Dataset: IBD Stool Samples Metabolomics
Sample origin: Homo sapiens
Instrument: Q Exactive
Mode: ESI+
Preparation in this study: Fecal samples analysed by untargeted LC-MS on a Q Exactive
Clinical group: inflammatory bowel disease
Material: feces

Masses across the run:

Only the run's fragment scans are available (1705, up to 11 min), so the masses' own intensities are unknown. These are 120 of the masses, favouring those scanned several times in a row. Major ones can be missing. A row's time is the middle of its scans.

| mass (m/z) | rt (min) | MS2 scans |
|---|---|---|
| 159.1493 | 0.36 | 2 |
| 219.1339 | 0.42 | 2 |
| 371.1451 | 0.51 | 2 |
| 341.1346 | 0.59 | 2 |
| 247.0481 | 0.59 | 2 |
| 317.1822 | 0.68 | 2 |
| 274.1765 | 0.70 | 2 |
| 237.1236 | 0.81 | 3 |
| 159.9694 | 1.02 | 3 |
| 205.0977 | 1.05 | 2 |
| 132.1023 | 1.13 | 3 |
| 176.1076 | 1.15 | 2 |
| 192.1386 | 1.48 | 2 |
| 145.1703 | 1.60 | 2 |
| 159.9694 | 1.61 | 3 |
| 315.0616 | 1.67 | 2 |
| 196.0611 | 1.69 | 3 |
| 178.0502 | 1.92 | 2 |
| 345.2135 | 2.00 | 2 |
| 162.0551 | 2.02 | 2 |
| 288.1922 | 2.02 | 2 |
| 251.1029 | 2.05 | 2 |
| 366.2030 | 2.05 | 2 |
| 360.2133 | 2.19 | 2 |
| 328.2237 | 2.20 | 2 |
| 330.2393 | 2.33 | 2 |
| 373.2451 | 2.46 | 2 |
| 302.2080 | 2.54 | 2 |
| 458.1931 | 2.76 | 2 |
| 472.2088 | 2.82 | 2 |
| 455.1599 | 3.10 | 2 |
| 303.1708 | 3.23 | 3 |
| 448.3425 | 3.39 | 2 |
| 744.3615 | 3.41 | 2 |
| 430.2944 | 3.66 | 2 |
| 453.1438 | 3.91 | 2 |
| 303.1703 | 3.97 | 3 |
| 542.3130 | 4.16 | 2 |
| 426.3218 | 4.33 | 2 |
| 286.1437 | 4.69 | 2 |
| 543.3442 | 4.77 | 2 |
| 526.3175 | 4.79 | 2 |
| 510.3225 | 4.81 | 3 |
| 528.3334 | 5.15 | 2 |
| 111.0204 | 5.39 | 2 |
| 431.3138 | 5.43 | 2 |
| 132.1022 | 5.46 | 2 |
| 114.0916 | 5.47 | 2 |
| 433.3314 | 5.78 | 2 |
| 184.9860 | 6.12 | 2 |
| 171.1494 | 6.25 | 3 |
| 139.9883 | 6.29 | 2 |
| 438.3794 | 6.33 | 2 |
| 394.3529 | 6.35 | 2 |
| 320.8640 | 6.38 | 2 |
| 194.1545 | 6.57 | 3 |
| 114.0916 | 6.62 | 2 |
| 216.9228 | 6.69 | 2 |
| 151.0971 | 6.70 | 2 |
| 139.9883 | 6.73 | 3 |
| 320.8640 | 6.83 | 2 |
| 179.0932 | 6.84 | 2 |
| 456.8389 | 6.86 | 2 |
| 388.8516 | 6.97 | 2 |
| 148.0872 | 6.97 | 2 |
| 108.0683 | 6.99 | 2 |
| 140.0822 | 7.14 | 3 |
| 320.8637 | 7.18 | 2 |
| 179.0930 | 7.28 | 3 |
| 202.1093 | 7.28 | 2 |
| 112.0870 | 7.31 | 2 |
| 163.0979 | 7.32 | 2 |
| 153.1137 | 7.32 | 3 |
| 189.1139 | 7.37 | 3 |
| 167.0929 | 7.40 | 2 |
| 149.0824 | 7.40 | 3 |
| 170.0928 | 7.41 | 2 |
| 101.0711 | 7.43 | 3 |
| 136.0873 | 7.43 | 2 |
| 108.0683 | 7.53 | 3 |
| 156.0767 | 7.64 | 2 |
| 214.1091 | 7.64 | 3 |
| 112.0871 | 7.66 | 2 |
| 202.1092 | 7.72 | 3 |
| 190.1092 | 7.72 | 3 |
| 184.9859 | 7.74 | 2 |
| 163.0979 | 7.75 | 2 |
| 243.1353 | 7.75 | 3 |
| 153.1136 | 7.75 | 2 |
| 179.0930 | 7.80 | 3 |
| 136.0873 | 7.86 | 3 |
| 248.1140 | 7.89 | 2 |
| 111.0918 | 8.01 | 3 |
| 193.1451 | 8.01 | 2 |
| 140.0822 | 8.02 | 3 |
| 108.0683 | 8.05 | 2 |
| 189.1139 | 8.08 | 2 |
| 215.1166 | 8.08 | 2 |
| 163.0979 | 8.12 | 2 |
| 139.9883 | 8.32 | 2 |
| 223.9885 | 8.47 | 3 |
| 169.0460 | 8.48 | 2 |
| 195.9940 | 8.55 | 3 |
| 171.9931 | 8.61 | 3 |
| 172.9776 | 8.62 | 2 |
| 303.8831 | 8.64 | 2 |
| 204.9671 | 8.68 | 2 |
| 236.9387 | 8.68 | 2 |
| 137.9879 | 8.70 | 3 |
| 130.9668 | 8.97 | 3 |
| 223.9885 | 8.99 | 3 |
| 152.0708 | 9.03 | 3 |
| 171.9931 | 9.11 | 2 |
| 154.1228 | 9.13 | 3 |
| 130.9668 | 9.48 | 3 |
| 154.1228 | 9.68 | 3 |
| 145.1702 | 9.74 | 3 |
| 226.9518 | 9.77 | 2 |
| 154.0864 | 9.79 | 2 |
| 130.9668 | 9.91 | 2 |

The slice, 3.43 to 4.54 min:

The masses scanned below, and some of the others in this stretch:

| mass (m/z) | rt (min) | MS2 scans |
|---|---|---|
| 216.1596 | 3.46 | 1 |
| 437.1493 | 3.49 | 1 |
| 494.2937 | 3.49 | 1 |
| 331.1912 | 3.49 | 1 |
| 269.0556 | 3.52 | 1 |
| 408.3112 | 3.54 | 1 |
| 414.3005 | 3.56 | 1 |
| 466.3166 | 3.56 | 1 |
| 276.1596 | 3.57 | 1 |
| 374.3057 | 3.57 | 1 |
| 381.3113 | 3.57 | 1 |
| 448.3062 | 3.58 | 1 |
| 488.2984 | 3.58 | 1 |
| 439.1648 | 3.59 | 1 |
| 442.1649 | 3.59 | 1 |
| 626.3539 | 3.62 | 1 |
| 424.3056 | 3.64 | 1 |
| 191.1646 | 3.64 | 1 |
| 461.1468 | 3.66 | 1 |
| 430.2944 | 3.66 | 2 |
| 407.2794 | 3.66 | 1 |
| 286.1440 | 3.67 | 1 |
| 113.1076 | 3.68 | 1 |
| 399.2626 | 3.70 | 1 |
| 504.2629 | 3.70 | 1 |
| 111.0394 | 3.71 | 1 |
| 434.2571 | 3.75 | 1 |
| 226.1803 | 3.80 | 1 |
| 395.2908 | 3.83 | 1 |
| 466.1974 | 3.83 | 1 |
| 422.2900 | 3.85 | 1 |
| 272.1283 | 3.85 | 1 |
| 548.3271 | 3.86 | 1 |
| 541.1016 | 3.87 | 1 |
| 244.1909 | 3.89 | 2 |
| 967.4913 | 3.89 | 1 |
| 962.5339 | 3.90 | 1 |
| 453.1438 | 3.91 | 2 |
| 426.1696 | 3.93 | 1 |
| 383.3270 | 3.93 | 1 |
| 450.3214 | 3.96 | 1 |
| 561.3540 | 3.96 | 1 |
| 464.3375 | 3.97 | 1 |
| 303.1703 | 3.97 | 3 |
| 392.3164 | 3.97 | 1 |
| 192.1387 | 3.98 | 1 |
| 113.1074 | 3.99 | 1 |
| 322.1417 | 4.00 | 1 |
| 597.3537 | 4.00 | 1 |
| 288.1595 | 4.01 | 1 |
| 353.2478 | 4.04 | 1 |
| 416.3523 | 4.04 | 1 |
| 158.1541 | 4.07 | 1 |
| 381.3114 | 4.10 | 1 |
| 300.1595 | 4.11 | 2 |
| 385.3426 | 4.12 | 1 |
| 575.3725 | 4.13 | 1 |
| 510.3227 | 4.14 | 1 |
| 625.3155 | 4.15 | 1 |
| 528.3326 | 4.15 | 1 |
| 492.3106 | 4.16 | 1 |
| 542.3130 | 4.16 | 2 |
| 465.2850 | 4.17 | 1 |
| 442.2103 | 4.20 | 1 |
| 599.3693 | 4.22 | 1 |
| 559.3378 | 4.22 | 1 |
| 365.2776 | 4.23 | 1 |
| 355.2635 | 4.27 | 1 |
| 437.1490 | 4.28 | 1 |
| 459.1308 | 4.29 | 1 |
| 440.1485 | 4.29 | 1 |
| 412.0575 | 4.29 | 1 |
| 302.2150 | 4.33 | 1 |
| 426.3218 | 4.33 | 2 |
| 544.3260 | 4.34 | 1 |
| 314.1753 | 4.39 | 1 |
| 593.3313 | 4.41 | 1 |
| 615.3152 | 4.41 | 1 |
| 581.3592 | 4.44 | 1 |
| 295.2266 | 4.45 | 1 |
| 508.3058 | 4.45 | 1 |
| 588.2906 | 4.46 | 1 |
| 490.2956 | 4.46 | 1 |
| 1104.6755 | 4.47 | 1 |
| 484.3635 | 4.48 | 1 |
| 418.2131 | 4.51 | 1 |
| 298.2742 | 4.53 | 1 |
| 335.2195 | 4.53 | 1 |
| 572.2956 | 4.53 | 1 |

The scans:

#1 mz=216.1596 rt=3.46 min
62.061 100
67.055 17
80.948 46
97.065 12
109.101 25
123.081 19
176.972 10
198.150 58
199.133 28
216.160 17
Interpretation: Likely formula C11H21NO3 ([M+H]+, ion C11H22NO3+). Class: Organonitrogen compounds.
Peaks:
- 216.160 precursor
- 199.133 C11H19O3+ (loss of NH3)
- 198.150 C11H20NO2+ (loss of H2O)
- 123.081 C8H11O+
- 109.101 C8H13+
- 97.065 C6H9O+
- 67.055 C5H7+
- 62.061 C2H8NO+
Candidates for C11H21NO3 [M+H]+, with the chance of each:
- O=CCCCCCCCC(=O)NCCO (in silico), p=11%
- CC(=O)CCCCCCC(=O)NCCO (in silico), p=7%
- other, p=82%

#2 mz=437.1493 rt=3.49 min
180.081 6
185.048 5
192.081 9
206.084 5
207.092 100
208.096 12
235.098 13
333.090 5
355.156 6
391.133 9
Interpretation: [M+H]+ of C22H21ClN6O2. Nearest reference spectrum Losartan carboxylic acid, CCCCc1nc(Cl)c(C(=O)O)n1Cc1ccc(-c2ccccc2-c2nn[nH]n2)cc1; the fit is partial, so an isomer is as likely. Compound class: Benzene and substituted derivatives.
Peaks:
- 355.156 C22H19N4O+ (loss of H3ClN2O)
- 333.090 C19H14ClN4+
- 235.098 C14H11N4+
- 207.092 C14H11N2+
- 192.081 C14H10N+
- 185.048 C8H10ClN2O+
- 180.081 C13H10N+

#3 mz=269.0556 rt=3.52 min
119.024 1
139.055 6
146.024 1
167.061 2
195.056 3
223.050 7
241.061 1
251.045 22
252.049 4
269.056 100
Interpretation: Ion formula C14H9N2O4+; adduct and structure open.
Peaks:
- 269.056 precursor
- 241.061 C13H9N2O3+ (loss of CO)
- 223.050 C13H7N2O2+ (loss of CH2O2)
- 195.056 C12H7N2O+ (loss of C2H2O3)
- 167.061 C11H7N2+
- 139.055 C11H7+

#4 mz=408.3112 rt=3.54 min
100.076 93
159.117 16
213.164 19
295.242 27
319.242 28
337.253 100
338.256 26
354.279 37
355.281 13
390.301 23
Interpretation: Ion formula C24H42NO4+; adduct and structure open. Class: Steroids and steroid derivatives.
Peaks:
- 390.301 C24H40NO3+ (loss of H2O)
- 354.279 C24H36NO+ (loss of 3 H2O)
- 337.253 C24H33O+
- 319.242 C24H31+
- 295.242 C22H31+
- 213.164 C16H21+
- 159.117 C12H15+
- 100.076 C5H10NO+

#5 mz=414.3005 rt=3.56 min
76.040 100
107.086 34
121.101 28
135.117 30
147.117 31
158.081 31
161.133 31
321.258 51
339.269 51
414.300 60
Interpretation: Ion formula C26H40NO3+; adduct and structure open. Class: Steroids and steroid derivatives.
Peaks:
- 414.300 precursor
- 339.269 C24H35O+ (loss of C2H5NO2)
- 321.258 C24H33+ (loss of C2H7NO3)
- 161.133 C12H17+
- 158.081 C7H12NO3+
- 147.117 C11H15+
- 135.117 C10H15+
- 121.101 C9H13+
- 107.086 C8H11+
- 76.040 C2H6NO2+

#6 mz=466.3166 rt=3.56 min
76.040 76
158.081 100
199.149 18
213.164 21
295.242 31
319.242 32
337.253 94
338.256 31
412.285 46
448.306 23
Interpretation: C26H43NO6, [M+H]+: glycocholic acid or an isomer (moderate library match). CC(CCC(O)=NCC(=O)O)C1CCC2C3C(O)CC4CC(O)CCC4(C)C3CC(O)C12C. Class: Lipids and lipid-like molecules / Steroids and steroid derivatives.
Peaks:
- 448.306 C26H42NO5+ (loss of H2O)
- 412.285 C26H38NO3+ (loss of 3 H2O)
- 337.253 C24H33O+
- 319.242 C24H31+
- 213.164 C16H21+
- 199.149 C15H19+
- 158.081 C7H12NO3+
- 76.040 C2H6NO2+

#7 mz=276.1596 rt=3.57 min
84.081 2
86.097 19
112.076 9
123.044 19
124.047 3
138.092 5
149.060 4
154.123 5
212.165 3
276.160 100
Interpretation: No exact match. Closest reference: Piperanine, O=C(C=CCCc1ccc2c(c1)OCO2)N1CCCCC1 ([M+H]+ 288.1594), shifted by -12.0000 (-C). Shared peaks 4, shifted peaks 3. So [M+H]+ of C16H21NO3. Treat the relationship as a lead only.
Peaks:
- 276.160 precursor
- 154.123 C9H16NO+
- 149.060 C9H9O2+
- 138.092 C8H12NO+
- 123.044 C7H7O2+
- 112.076 C6H10NO+
- 86.097 C5H12N+
- 84.081 C5H10N+

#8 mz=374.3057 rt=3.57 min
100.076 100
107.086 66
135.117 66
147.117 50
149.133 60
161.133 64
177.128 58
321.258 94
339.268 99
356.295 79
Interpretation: Level 3: related to the [M+H-H2O]+ ion of ChenoDeoxyCholic acid, CC(CCC(=O)O)C1CCC2C3C(O)CC4CC(O)CCC4(C)C3CCC12C, with +HN -O (-0.9840 Da). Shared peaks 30, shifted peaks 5. Ion formula C24H40NO2+. The link is tentative.
Peaks:
- 356.295 C24H38NO+ (loss of H2O)
- 339.268 C24H35O+ (loss of H2O + NH3)
- 321.258 C24H33+ (loss of 2 H2O + NH3)
- 177.128 C12H17O+
- 161.133 C12H17+
- 149.133 C11H17+
- 147.117 C11H15+
- 135.117 C10H15+
- 107.086 C8H11+

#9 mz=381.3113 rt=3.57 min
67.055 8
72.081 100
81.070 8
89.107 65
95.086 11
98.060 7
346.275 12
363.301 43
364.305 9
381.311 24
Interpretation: Likely formula C22H40N2O3 ([M+H]+, ion C22H41N2O3+).
Peaks:
- 381.311 precursor
- 363.301 C22H39N2O2+ (loss of H2O)
- 346.275 C22H36NO2+ (loss of H2O + NH3)
- 98.060 C5H8NO+
- 95.086 C7H11+
- 89.107 C4H13N2+
- 81.070 C6H9+
- 72.081 C4H10N+
- 67.055 C5H7+
Candidates for C22H40N2O3 [M+H]+, with the chance of each:
- CCCCCC(O)C=CC1CCC(=O)C1CCCCC(=O)NCCCCN (in silico), p=11%
- other, p=89%

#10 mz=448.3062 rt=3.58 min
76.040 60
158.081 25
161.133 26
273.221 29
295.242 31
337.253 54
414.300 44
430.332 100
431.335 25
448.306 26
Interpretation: Comes out with scan 6, and the two masses fit one molecule, C26H43NO6, as [M+H]+ there and [M+H-H2O]+ here. So this ion is probably C26H42NO5+.
Peaks:
- 448.306 precursor
- 337.253 C24H33O+
- 295.242 C22H31+
- 273.221 C19H29O+
- 161.133 C12H17+
- 158.081 C7H12NO3+
- 76.040 C2H6NO2+

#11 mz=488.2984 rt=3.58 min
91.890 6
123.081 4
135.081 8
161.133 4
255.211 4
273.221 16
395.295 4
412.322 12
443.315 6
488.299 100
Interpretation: Comes out with scan 6, and the two masses fit one molecule, C26H43NO6, as [M+H]+ there and [M+Na]+ here. That would make the ion C26H43NNaO6+.

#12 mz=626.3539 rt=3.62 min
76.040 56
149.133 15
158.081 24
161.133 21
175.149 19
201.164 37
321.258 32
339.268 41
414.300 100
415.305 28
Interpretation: Likely formula C32H51NO11 ([M+H]+, ion C32H52NO11+). Class: Steroids and steroid derivatives.
Peaks:
- 414.300 C26H40NO3+
- 339.268 C24H35O+
- 321.258 C24H33+
- 201.164 C15H21+
- 175.149 C13H19+
- 161.133 C12H17+
- 158.081 C7H12NO3+
- 149.133 C11H17+
- 76.040 C2H6NO2+
Candidates for C32H51NO11 [M+H]+, with the chance of each:
- Glycochenodeoxycholic acid 3-glucuronide, CC(CCC(=O)NCC(=O)O)C1CCC2C3C(O)CC4CC(OC5OC(C(=O)O)C(O)C(O)C5O)CCC4(C)C3CCC12C, p=17%
- CC(CCC(=O)NCC(=O)O)C1CCC2C3CCC4CC(OC5OC(C(=O)O)C(O)C(O)C5O)CCC4(C)C3CC(O)C12C (in silico), p=12%
- other, p=71%

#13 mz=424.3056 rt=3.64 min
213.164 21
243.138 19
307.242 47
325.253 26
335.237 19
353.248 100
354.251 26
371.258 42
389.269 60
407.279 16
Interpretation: [M+NH4]+ of C24H38O5, probably 3-alpha-7-beta-12-keto, CC(CCC(=O)O)C1CCC2C3C(O)CC4CC(O)CCC4(C)C3CC(=O)C12C. Class: Steroids and steroid derivatives.
Peaks:
- 389.269 C24H37O4+ (loss of H2O + NH3)
- 371.258 C24H35O3+ (loss of 2 H2O + NH3)
- 353.248 C24H33O2+
- 335.237 C24H31O+
- 325.253 C23H33O+
- 307.242 C23H31+
- 213.164 C16H21+
Candidates for C24H38O5 [M+NH4]+, with the chance of each:
- 3-alpha-7-beta-12-keto, CC(CCC(=O)O)C1CCC2C3C(O)CC4CC(O)CCC4(C)C3CC(=O)C12C, p=79%
- other, p=21%

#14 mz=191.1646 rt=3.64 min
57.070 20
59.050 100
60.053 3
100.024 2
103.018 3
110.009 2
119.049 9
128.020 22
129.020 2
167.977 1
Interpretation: Likely formula C10H22O3 ([M+H]+, ion C10H23O3+). Class: Organooxygen compounds.
Peaks:
- 59.050 C3H7O+
- 57.070 C4H9+
Candidates for C10H22O3 [M+H]+, with the chance of each:
- 1-(1-butoxypropan-2-yloxy)propan-2-ol, CCCCOCC(C)OCC(C)O, p=27%
- 2-(2-butoxypropoxy)propan-1-ol, CCCCOC(C)COC(C)CO, p=5%
- 3-(3-butoxypropoxy)propan-1-ol, CCCCOCCCOCCCO (in silico), p=3%
- 1-(2-butoxypropoxy)propan-2-ol, CCCCOC(C)COCC(C)O, p=3%
- other, p=62%

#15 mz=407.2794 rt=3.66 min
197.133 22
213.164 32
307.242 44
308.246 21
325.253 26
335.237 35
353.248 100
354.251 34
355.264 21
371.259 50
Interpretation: Elutes with scan 13, and the two masses fit one molecule, C24H38O5, as [M+NH4]+ there and [M+H]+ here. Level 3: C24H38O5 | [M+H]+ | 3-alpha-7-beta-12-keto or isomer | CC(CCC(=O)O)C1CCC2C3C(O)CC4CC(O)CCC4(C)C3CC(=O)C12C. Compound class: Lipids and lipid-like molecules / Steroids and steroid derivatives.
Peaks:
- 371.259 C24H35O3+ (loss of 2 H2O)
- 353.248 C24H33O2+ (loss of 3 H2O)
- 335.237 C24H31O+
- 325.253 C23H33O+
- 307.242 C23H31+
- 213.164 C16H21+
- 197.133 C15H17+

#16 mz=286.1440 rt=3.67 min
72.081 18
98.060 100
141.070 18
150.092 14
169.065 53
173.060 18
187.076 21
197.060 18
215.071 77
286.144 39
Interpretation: Likely formula C17H19NO3 ([M+H]+, ion C17H20NO3+).
Peaks:
- 286.144 precursor
- 215.071 C13H11O3+ (loss of C4H9N)
- 197.060 C13H9O2+ (loss of C4H11NO)
- 187.076 C12H11O2+ (loss of C5H9NO)
- 173.060 C11H9O2+
- 169.065 C12H9O+
- 150.092 C9H12NO+
- 141.070 C11H9+
- 98.060 C5H8NO+
- 72.081 C4H10N+
Candidates for C17H19NO3 [M+H]+, with the chance of each:
- O=C(C=CC=CC=Cc1ccc(O)c(O)c1)N1CCCC1 (in silico), p=17%
- other, p=83%

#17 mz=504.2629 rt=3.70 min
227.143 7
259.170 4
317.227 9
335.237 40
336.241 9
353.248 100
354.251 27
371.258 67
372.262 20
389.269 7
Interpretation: Likely formula C24H38O8S ([M+NH4]+, ion C24H42NO8S+).

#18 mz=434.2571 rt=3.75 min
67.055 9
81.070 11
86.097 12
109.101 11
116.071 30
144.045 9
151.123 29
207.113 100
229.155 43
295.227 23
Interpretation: Ion formula probably C21H40NO6S+. This scan alone may not settle the call. Much of the strong signal is not assigned to this ion.

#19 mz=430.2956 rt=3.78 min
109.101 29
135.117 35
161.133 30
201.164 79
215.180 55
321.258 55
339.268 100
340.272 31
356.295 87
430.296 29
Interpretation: Ion formula C26H40NO4+; adduct and structure open. Class: Steroids and steroid derivatives.
Peaks:
- 430.296 precursor
- 356.295 C24H38NO+ (loss of C2H2O3)
- 339.268 C24H35O+ (loss of C2H5NO3)
- 321.258 C24H33+
- 215.180 C16H23+
- 201.164 C15H21+
- 161.133 C12H17+
- 135.117 C10H15+
- 109.101 C8H13+

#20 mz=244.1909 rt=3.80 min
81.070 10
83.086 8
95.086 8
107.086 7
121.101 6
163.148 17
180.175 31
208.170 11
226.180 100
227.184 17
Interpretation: Likely formula C13H25NO3 ([M+H]+, ion C13H26NO3+). Class: Fatty Acyls.
Peaks:
- 226.180 C13H24NO2+ (loss of H2O)
- 208.170 C13H22NO+ (loss of 2 H2O)
- 180.175 C12H22N+ (loss of CH2O2 + H2O)
- 163.148 C12H19+
- 121.101 C9H13+
- 107.086 C8H11+
- 95.086 C7H11+
- 83.086 C6H11+
- 81.070 C6H9+
Candidates for C13H25NO3 [M+H]+, with the chance of each:
- 13-amino-13-oxotridecanoic acid, NC(=O)CCCCCCCCCCCC(=O)O (in silico), p=21%
- other, p=79%

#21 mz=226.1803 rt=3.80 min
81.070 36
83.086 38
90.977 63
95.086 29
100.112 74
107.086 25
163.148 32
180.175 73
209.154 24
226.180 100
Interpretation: Ion formula C13H24NO2+; adduct and structure open.
Peaks:
- 226.180 precursor
- 209.154 C13H21O2+ (loss of NH3)
- 180.175 C12H22N+ (loss of CH2O2)
- 163.148 C12H19+ (loss of CH5NO2)
- 107.086 C8H11+
- 100.112 C6H14N+
- 95.086 C7H11+
- 83.086 C6H11+
- 81.070 C6H9+

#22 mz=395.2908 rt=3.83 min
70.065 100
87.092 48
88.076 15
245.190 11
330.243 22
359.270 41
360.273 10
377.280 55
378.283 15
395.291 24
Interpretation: Likely formula C22H38N2O4 ([M+H]+, ion C22H39N2O4+).
Peaks:
- 395.291 precursor
- 377.280 C22H37N2O3+ (loss of H2O)
- 359.270 C22H35N2O2+ (loss of 2 H2O)
- 330.243 C21H32NO2+
- 245.190 C17H25O+
- 88.076 C4H10NO+
- 87.092 C4H11N2+
- 70.065 C4H8N+

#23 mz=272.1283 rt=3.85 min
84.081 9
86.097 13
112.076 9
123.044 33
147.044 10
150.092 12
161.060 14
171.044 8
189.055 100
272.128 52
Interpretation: Likely formula C16H17NO3 ([M+H]+, ion C16H18NO3+).
Peaks:
- 272.128 precursor
- 189.055 C11H9O3+ (loss of C5H9N)
- 171.044 C11H7O2+
- 161.060 C10H9O2+
- 150.092 C9H12NO+
- 147.044 C9H7O2+
- 123.044 C7H7O2+
- 112.076 C6H10NO+
- 86.097 C5H12N+
- 84.081 C5H10N+
Candidates for C16H17NO3 [M+H]+, with the chance of each:
- O=C(C=CC=Cc1ccc(O)c(O)c1)N1C=CCCC1 (in silico), p=15%
- other, p=85%

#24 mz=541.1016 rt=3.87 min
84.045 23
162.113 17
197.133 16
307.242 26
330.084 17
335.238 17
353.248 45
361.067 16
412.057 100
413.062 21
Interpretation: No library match. Formula: undetermined. By mass alone: 162.113 C7H16NO3+, 84.045 C4H6NO+. Possible markers: 84.045 (glutamate or glutamine fragment).

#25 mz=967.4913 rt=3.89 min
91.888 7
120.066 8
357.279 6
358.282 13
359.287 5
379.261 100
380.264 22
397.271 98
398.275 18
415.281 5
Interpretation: Ion formula C48H80NaO14S2+; adduct and structure open. Class: Steroids and steroid derivatives.
Peaks:
- 415.281 C24H40NaO4+
- 397.271 C24H38NaO3+
- 379.261 C24H36NaO2+
- 357.279 C24H37O2+

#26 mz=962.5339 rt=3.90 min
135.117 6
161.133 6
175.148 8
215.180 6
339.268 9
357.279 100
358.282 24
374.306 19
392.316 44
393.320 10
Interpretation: Ion formula C48H84NO14S2+; adduct and structure open. This ion alone may not settle the call.
Peaks:
- 392.316 C24H42NO3+
- 374.306 C24H40NO2+
- 357.279 C24H37O2+
- 339.268 C24H35O+
- 215.180 C16H23+
- 175.148 C13H19+
- 161.133 C12H17+
- 135.117 C10H15+

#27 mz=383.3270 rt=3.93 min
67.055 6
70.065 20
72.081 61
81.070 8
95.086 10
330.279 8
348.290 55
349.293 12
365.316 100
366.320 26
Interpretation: Likely formula C22H42N2O3 ([M+H]+, ion C22H43N2O3+).
Peaks:
- 365.316 C22H41N2O2+ (loss of H2O)
- 348.290 C22H38NO2+ (loss of H2O + NH3)
- 330.279 C22H36NO+ (loss of 2 H2O + NH3)
- 95.086 C7H11+
- 81.070 C6H9+
- 72.081 C4H10N+
- 70.065 C4H8N+
- 67.055 C5H7+

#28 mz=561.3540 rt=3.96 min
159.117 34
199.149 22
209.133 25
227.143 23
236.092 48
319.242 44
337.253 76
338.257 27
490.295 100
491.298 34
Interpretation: Likely formula C31H45NO7 ([M+NH4]+, ion C31H49N2O7+). Class: Steroids and steroid derivatives.
Peaks:
- 490.295 C31H40NO4+
- 337.253 C24H33O+
- 319.242 C24H31+
- 236.092 C12H14NO4+
- 227.143 C16H19O+
- 209.133 C16H17+
- 199.149 C15H19+
- 159.117 C12H15+
Candidates for C31H45NO7 [M+NH4]+, with the chance of each:
- CC(CCC(=O)Nc1ccc(O)c(C(=O)O)c1)C1CCC2C3C(O)CC4CC(O)CCC4(C)C3CC(O)C12C (in silico), p=15%
- other, p=85%

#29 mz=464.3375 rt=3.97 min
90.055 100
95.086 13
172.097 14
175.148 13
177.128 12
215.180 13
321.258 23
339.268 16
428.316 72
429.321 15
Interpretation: C27H45NO5, [M+H]+: Alanine conjugated chenodeoxycholic acid or an isomer (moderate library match). CC(NC(=O)CCC(C)C1CCC2C3C(O)CC4CC(O)CCC4(C)C3CCC12C)C(=O)O The isomer Ala-HDCA (CC(NC(=O)CCC(C)C1CCC2C3CC(O)C4CC(O)CCC4(C)C3CCC12C)C(=O)O) fits about as well.
Peaks:
- 428.316 C27H42NO3+ (loss of 2 H2O)
- 339.268 C24H35O+
- 321.258 C24H33+
- 215.180 C16H23+
- 177.128 C12H17O+
- 175.148 C13H19+
- 172.097 C8H14NO3+
- 95.086 C7H11+
- 90.055 C3H8NO2+

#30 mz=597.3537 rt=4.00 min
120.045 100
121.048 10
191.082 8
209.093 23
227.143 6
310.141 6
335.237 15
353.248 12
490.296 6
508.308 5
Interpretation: Ion formula probably C34H49N2O7+.
Peaks:
- 508.308 C31H42NO5+ (loss of C3H7NO2)
- 490.296 C31H40NO4+
- 353.248 C24H33O2+
- 335.237 C24H31O+
- 227.143 C16H19O+
- 209.093 C10H13N2O3+
- 191.082 C10H11N2O2+
- 120.045 C7H6NO+

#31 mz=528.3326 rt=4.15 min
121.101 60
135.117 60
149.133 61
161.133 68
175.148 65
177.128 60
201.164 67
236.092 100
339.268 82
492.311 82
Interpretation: Ion formula C31H46NO6+; adduct and structure open. Class: Steroids and steroid derivatives.
Peaks:
- 492.311 C31H42NO4+ (loss of 2 H2O)
- 339.268 C24H35O+
- 236.092 C12H14NO4+
- 201.164 C15H21+
- 177.128 C12H17O+
- 175.148 C13H19+
- 161.133 C12H17+
- 149.133 C11H17+
- 135.117 C10H15+
- 121.101 C9H13+

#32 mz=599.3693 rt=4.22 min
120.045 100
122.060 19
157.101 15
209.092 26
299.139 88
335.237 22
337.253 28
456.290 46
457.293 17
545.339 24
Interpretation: Likely formula C34H50N2O7 ([M+H]+, ion C34H51N2O7+). Class: Steroids and steroid derivatives.
Peaks:
- 545.339 C34H45N2O4+ (loss of 3 H2O)
- 456.290 C31H38NO2+
- 337.253 C24H33O+
- 335.237 C24H31O+
- 299.139 C17H19N2O3+
- 209.092 C10H13N2O3+
- 157.101 C12H13+
- 122.060 C7H8NO+
- 120.045 C7H6NO+
Candidates for C34H50N2O7 [M+H]+, with the chance of each:
- CC(NC(=O)c1ccc(NC(=O)CCC(C)C2CCC3C4C(O)CC5CC(O)CCC5(C)C4CC(O)C23C)cc1)C(=O)O (in silico), p=6%
- CC(CCC(=O)Nc1ccc(C(=O)NCCC(=O)O)cc1)C1CCC2C3C(O)CC4CC(O)CCC4(C)C3CC(O)C12C (in silico), p=4%
- other, p=90%

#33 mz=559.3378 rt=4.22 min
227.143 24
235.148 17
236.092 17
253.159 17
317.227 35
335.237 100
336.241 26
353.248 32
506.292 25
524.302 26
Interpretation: Likely formula C31H43NO7 ([M+NH4]+, ion C31H47N2O7+). Class: Steroids and steroid derivatives.
Peaks:
- 524.302 C31H42NO6+ (loss of H2O + NH3)
- 506.292 C31H40NO5+ (loss of 2 H2O + NH3)
- 353.248 C24H33O2+
- 335.237 C24H31O+
- 317.227 C24H29+
- 253.159 C18H21O+
- 236.092 C12H14NO4+
- 235.148 C18H19+
- 227.143 C16H19O+
Candidates for C31H43NO7 [M+NH4]+, with the chance of each:
- CC(CCC(=O)Nc1ccc(O)c(C(=O)O)c1)C1CCC2C3C(=O)CC4CC(O)CCC4(C)C3CC(O)C12C (in silico), p=20%
- other, p=80%

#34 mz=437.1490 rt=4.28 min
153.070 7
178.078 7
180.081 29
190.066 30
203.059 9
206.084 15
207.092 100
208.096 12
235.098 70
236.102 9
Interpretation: [M+H]+, C22H21ClN6O2, CCCCc1nc(Cl)c(C(=O)O)n1Cc1ccc(-c2ccccc2-c2nn[nH]n2)cc1, Losartan carboxylic acid [level 2]. Class: Benzene and substituted derivatives.
Peaks:
- 235.098 C14H11N4+
- 207.092 C14H11N2+
- 206.084 C14H10N2+•
- 203.059 C8H12ClN2O2+
- 190.066 C14H8N+
- 180.081 C13H10N+
- 153.070 C12H9+

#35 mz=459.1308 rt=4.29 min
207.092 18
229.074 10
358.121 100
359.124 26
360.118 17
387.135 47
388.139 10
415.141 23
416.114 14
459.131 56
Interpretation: Comes out with scan 34, and together they fit one molecule, C22H21ClN6O2, as [M+H]+ there and [M+Na]+ here. [M+Na]+ of C22H21ClN6O2: Losartan carboxylic acid, CCCCc1nc(Cl)c(C(=O)O)n1Cc1ccc(-c2ccccc2-c2nn[nH]n2)cc1.
Peaks:
- 459.131 precursor
- 415.141 C21H21ClN6Na+ (loss of CO2)
Candidates for C22H21ClN6O2 [M+Na]+, with the chance of each:
- Losartan carboxylic acid, CCCCc1nc(Cl)c(C(=O)O)n1Cc1ccc(-c2ccccc2-c2nn[nH]n2)cc1, p=99%
- other, p=1%

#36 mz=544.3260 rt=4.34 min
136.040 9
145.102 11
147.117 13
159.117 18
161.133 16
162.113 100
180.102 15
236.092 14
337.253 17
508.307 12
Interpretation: Ion formula probably C31H46NO7+. This scan alone may not settle the call.
Peaks:
- 508.307 C31H42NO5+ (loss of 2 H2O)
- 337.253 C24H33O+
- 236.092 C12H14NO4+
- 180.102 C10H14NO2+
- 162.113 C7H16NO3+
- 161.133 C12H17+
- 159.117 C12H15+
- 147.117 C11H15+
- 145.102 C11H13+
- 136.040 C7H6NO2+
Candidates for C31H45NO7 [M+H]+, with the chance of each:
- CC(CCC(=O)Nc1ccc(O)c(C(=O)O)c1)C1CCC2C3C(O)CC4CC(O)CCC4(C)C3CC(O)C12C (in silico), p=12%
- other, p=88%

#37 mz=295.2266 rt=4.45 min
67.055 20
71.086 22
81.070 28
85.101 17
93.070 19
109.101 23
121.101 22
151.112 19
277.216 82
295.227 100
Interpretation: [M+H]+ of C18H30O3. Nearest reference: FA 18:3;O; the fit is partial. Class: fatty acid.
Peaks:
- 295.227 precursor
- 277.216 C18H29O2+ (loss of H2O)
- 151.112 C10H15O+
- 121.101 C9H13+
- 109.101 C8H13+
- 93.070 C7H9+
- 85.101 C6H13+
- 81.070 C6H9+
- 71.086 C5H11+
- 67.055 C5H7+

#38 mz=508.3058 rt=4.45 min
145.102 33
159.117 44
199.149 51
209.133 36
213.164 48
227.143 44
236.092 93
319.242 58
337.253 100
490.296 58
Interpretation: Ion formula C31H42NO5+; adduct and structure open. Class: Steroids and steroid derivatives.
Peaks:
- 490.296 C31H40NO4+ (loss of H2O)
- 337.253 C24H33O+
- 319.242 C24H31+
- 236.092 C12H14NO4+
- 227.143 C16H19O+
- 213.164 C16H21+
- 209.133 C16H17+
- 199.149 C15H19+
- 159.117 C12H15+
- 145.102 C11H13+

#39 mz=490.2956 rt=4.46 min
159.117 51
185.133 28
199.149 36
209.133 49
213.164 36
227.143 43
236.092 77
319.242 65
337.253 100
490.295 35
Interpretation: Ion formula probably C31H40NO4+. This ion alone may not settle the call.
Peaks:
- 490.295 precursor
- 337.253 C24H33O+
- 319.242 C24H31+
- 236.092 C12H14NO4+
- 227.143 C16H19O+
- 213.164 C16H21+
- 209.133 C16H17+
- 199.149 C15H19+
- 185.133 C14H17+
- 159.117 C12H15+

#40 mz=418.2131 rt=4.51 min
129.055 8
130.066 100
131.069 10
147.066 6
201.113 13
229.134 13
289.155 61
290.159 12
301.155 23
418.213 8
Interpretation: Likely formula C25H27N3O3 ([M+H]+, ion C25H28N3O3+).
Peaks:
- 418.213 precursor
- 301.155 C17H21N2O3+
- 289.155 C16H21N2O3+
- 229.134 C14H17N2O+
- 130.066 C9H8N+
- 129.055 C6H9O3+

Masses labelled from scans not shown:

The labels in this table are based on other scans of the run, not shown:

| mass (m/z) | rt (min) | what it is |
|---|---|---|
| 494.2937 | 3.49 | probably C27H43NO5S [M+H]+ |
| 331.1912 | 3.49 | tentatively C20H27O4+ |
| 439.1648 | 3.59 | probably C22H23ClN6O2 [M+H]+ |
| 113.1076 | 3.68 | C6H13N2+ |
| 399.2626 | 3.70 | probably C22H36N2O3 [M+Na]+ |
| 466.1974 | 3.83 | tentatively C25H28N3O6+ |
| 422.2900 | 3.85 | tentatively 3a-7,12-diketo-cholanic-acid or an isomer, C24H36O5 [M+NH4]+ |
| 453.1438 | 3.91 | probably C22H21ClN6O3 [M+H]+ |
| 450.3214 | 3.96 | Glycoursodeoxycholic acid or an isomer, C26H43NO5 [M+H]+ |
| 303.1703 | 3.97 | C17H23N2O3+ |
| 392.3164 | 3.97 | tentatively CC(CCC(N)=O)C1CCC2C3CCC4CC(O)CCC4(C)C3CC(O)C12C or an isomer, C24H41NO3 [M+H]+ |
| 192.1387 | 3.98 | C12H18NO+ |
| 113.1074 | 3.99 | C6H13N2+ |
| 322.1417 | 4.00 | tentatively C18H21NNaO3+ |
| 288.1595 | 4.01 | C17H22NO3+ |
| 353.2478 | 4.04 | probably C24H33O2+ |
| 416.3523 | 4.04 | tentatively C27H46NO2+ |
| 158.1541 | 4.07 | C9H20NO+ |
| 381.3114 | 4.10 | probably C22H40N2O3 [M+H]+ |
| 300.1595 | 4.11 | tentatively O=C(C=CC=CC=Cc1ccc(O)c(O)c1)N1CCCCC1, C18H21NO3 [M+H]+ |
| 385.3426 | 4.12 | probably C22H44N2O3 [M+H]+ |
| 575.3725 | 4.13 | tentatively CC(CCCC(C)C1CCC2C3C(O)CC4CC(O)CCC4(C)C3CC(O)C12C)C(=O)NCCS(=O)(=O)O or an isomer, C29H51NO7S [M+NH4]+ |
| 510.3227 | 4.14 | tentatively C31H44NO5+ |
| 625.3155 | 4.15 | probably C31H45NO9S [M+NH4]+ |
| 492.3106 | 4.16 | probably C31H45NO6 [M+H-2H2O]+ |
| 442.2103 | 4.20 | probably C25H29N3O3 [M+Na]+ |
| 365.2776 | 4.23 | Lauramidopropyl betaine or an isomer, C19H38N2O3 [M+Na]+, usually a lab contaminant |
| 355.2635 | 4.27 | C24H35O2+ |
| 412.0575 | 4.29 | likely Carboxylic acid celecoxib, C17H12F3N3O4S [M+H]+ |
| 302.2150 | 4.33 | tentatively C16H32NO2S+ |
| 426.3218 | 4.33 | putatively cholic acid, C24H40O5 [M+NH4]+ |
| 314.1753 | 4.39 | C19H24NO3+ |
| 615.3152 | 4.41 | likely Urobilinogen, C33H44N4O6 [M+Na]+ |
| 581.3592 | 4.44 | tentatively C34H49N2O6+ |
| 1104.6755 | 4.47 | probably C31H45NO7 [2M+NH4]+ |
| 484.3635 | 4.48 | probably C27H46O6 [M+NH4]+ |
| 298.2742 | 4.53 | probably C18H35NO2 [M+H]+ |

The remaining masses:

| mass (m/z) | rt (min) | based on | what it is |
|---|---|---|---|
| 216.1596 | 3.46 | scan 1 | probably C11H21NO3 [M+H]+ |
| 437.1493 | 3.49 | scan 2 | tentatively Losartan carboxylic acid or an isomer, C22H21ClN6O2 [M+H]+ |
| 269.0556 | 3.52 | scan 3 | C14H9N2O4+ |
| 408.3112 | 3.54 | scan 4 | C24H42NO4+ |
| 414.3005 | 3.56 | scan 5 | C26H40NO3+ |
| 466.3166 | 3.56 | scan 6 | tentatively glycocholic acid or an isomer, C26H43NO6 [M+H]+ |
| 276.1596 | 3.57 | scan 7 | probably C16H21NO3 [M+H]+ |
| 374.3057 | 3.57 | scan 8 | C24H40NO2+ |
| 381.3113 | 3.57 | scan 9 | probably C22H40N2O3 [M+H]+ |
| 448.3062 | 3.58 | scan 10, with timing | probably [M+H-H2O]+ of the molecule that gives 466.3166 (tentatively glycocholic acid or an isomer) |
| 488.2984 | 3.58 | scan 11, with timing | probably [M+Na]+ of the molecule that gives 466.3166 (tentatively glycocholic acid or an isomer) |
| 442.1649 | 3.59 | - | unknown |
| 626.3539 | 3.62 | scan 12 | probably C32H51NO11 [M+H]+ |
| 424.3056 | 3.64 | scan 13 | likely 3-alpha-7-beta-12-keto, C24H38O5 [M+NH4]+ |
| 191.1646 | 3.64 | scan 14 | probably C10H22O3 [M+H]+ |
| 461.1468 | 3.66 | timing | probably [M+Na]+ of the molecule that gives 439.1648 (C22H23ClN6O2) |
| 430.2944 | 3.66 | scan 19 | C26H40NO4+ |
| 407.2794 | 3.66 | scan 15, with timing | probably [M+H]+ of the molecule that gives 424.3056 (likely 3-alpha-7-beta-12-keto) |
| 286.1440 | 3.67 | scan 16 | probably C17H19NO3 [M+H]+ |
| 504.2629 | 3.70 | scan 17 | probably C24H38O8S [M+NH4]+ |
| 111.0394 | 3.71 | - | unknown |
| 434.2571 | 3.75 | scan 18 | tentatively C21H40NO6S+ (the spectrum may be mixed) |
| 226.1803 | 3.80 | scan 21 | C13H24NO2+ |
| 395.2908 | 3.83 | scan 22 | probably C22H38N2O4 [M+H]+ |
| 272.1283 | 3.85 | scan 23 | probably C16H17NO3 [M+H]+ |
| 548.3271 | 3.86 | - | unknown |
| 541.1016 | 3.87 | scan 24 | unknown |
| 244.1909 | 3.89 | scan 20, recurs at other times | probably C13H25NO3 [M+H]+ (perhaps background, or a peak's tail) |
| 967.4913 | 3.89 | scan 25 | C48H80NaO14S2+ |
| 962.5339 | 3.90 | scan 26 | probably C48H84NO14S2+ |
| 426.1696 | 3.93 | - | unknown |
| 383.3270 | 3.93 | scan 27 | probably C22H42N2O3 [M+H]+ |
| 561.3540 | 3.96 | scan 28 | probably C31H45NO7 [M+NH4]+ |
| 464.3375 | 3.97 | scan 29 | tentatively Alanine conjugated chenodeoxycholic acid or an isomer, C27H45NO5 [M+H]+ |
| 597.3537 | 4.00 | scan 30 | tentatively C34H49N2O7+ |
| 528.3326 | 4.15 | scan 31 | C31H46NO6+ |
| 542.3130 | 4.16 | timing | probably [M+H]+ of the molecule that gives 559.3378 (C31H43NO7) |
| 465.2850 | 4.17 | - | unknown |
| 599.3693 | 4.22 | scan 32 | probably C34H50N2O7 [M+H]+ |
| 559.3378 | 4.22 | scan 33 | probably C31H43NO7 [M+NH4]+ |
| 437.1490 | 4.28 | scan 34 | putatively Losartan carboxylic acid, C22H21ClN6O2 [M+H]+ |
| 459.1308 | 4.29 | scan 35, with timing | probably [M+Na]+ of the molecule that gives 437.1490 (putatively Losartan carboxylic acid) |
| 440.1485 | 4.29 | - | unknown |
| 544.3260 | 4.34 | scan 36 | tentatively C31H46NO7+ |
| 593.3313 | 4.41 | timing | probably [M+H]+ of the molecule that gives 615.3152 (likely Urobilinogen) |
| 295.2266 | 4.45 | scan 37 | tentatively FA 18:3;O or an isomer, C18H30O3 [M+H]+ |
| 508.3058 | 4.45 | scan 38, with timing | probably [M+H-2H2O]+ of the molecule that gives 1104.6755 (C31H45NO7) |
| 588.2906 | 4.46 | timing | probably [M+2Na-H]+ of the molecule that gives 1104.6755 (C31H45NO7) |
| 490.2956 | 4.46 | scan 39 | tentatively C31H40NO4+ |
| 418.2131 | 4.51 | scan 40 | probably C25H27N3O3 [M+H]+ |
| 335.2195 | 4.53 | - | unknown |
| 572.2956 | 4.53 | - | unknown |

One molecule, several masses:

- At 3.56 min, 3 masses probably come from one molecule, tentatively glycocholic acid or an isomer (C26H43NO6): 466.3166 [M+H]+, 488.2984 [M+Na]+ and 448.3062 [M+H-H2O]+.
- At 3.59 min, 2 masses probably come from one molecule, C22H23ClN6O2: 439.1648 [M+H]+ and 461.1468 [M+Na]+.
- At 3.64 min, 2 masses probably come from one molecule, likely 3-alpha-7-beta-12-keto (C24H38O5): 424.3056 [M+NH4]+ and 407.2794 [M+H]+.
- At 4.22 min, 2 masses probably come from one molecule, C31H43NO7: 559.3378 [M+NH4]+ and 542.3130 [M+H]+.
- At 4.28 min, 2 masses probably come from one molecule, putatively Losartan carboxylic acid (C22H21ClN6O2): 437.1490 [M+H]+ and 459.1308 [M+Na]+.
- At 4.41 min, 2 masses probably come from one molecule, likely Urobilinogen (C33H44N4O6): 615.3152 [M+Na]+ and 593.3313 [M+H]+.
- At 4.47 min, 3 masses probably come from one molecule, C31H45NO7: 1104.6755 [2M+NH4]+, 508.3058 [M+H-2H2O]+ and 588.2906 [M+2Na-H]+.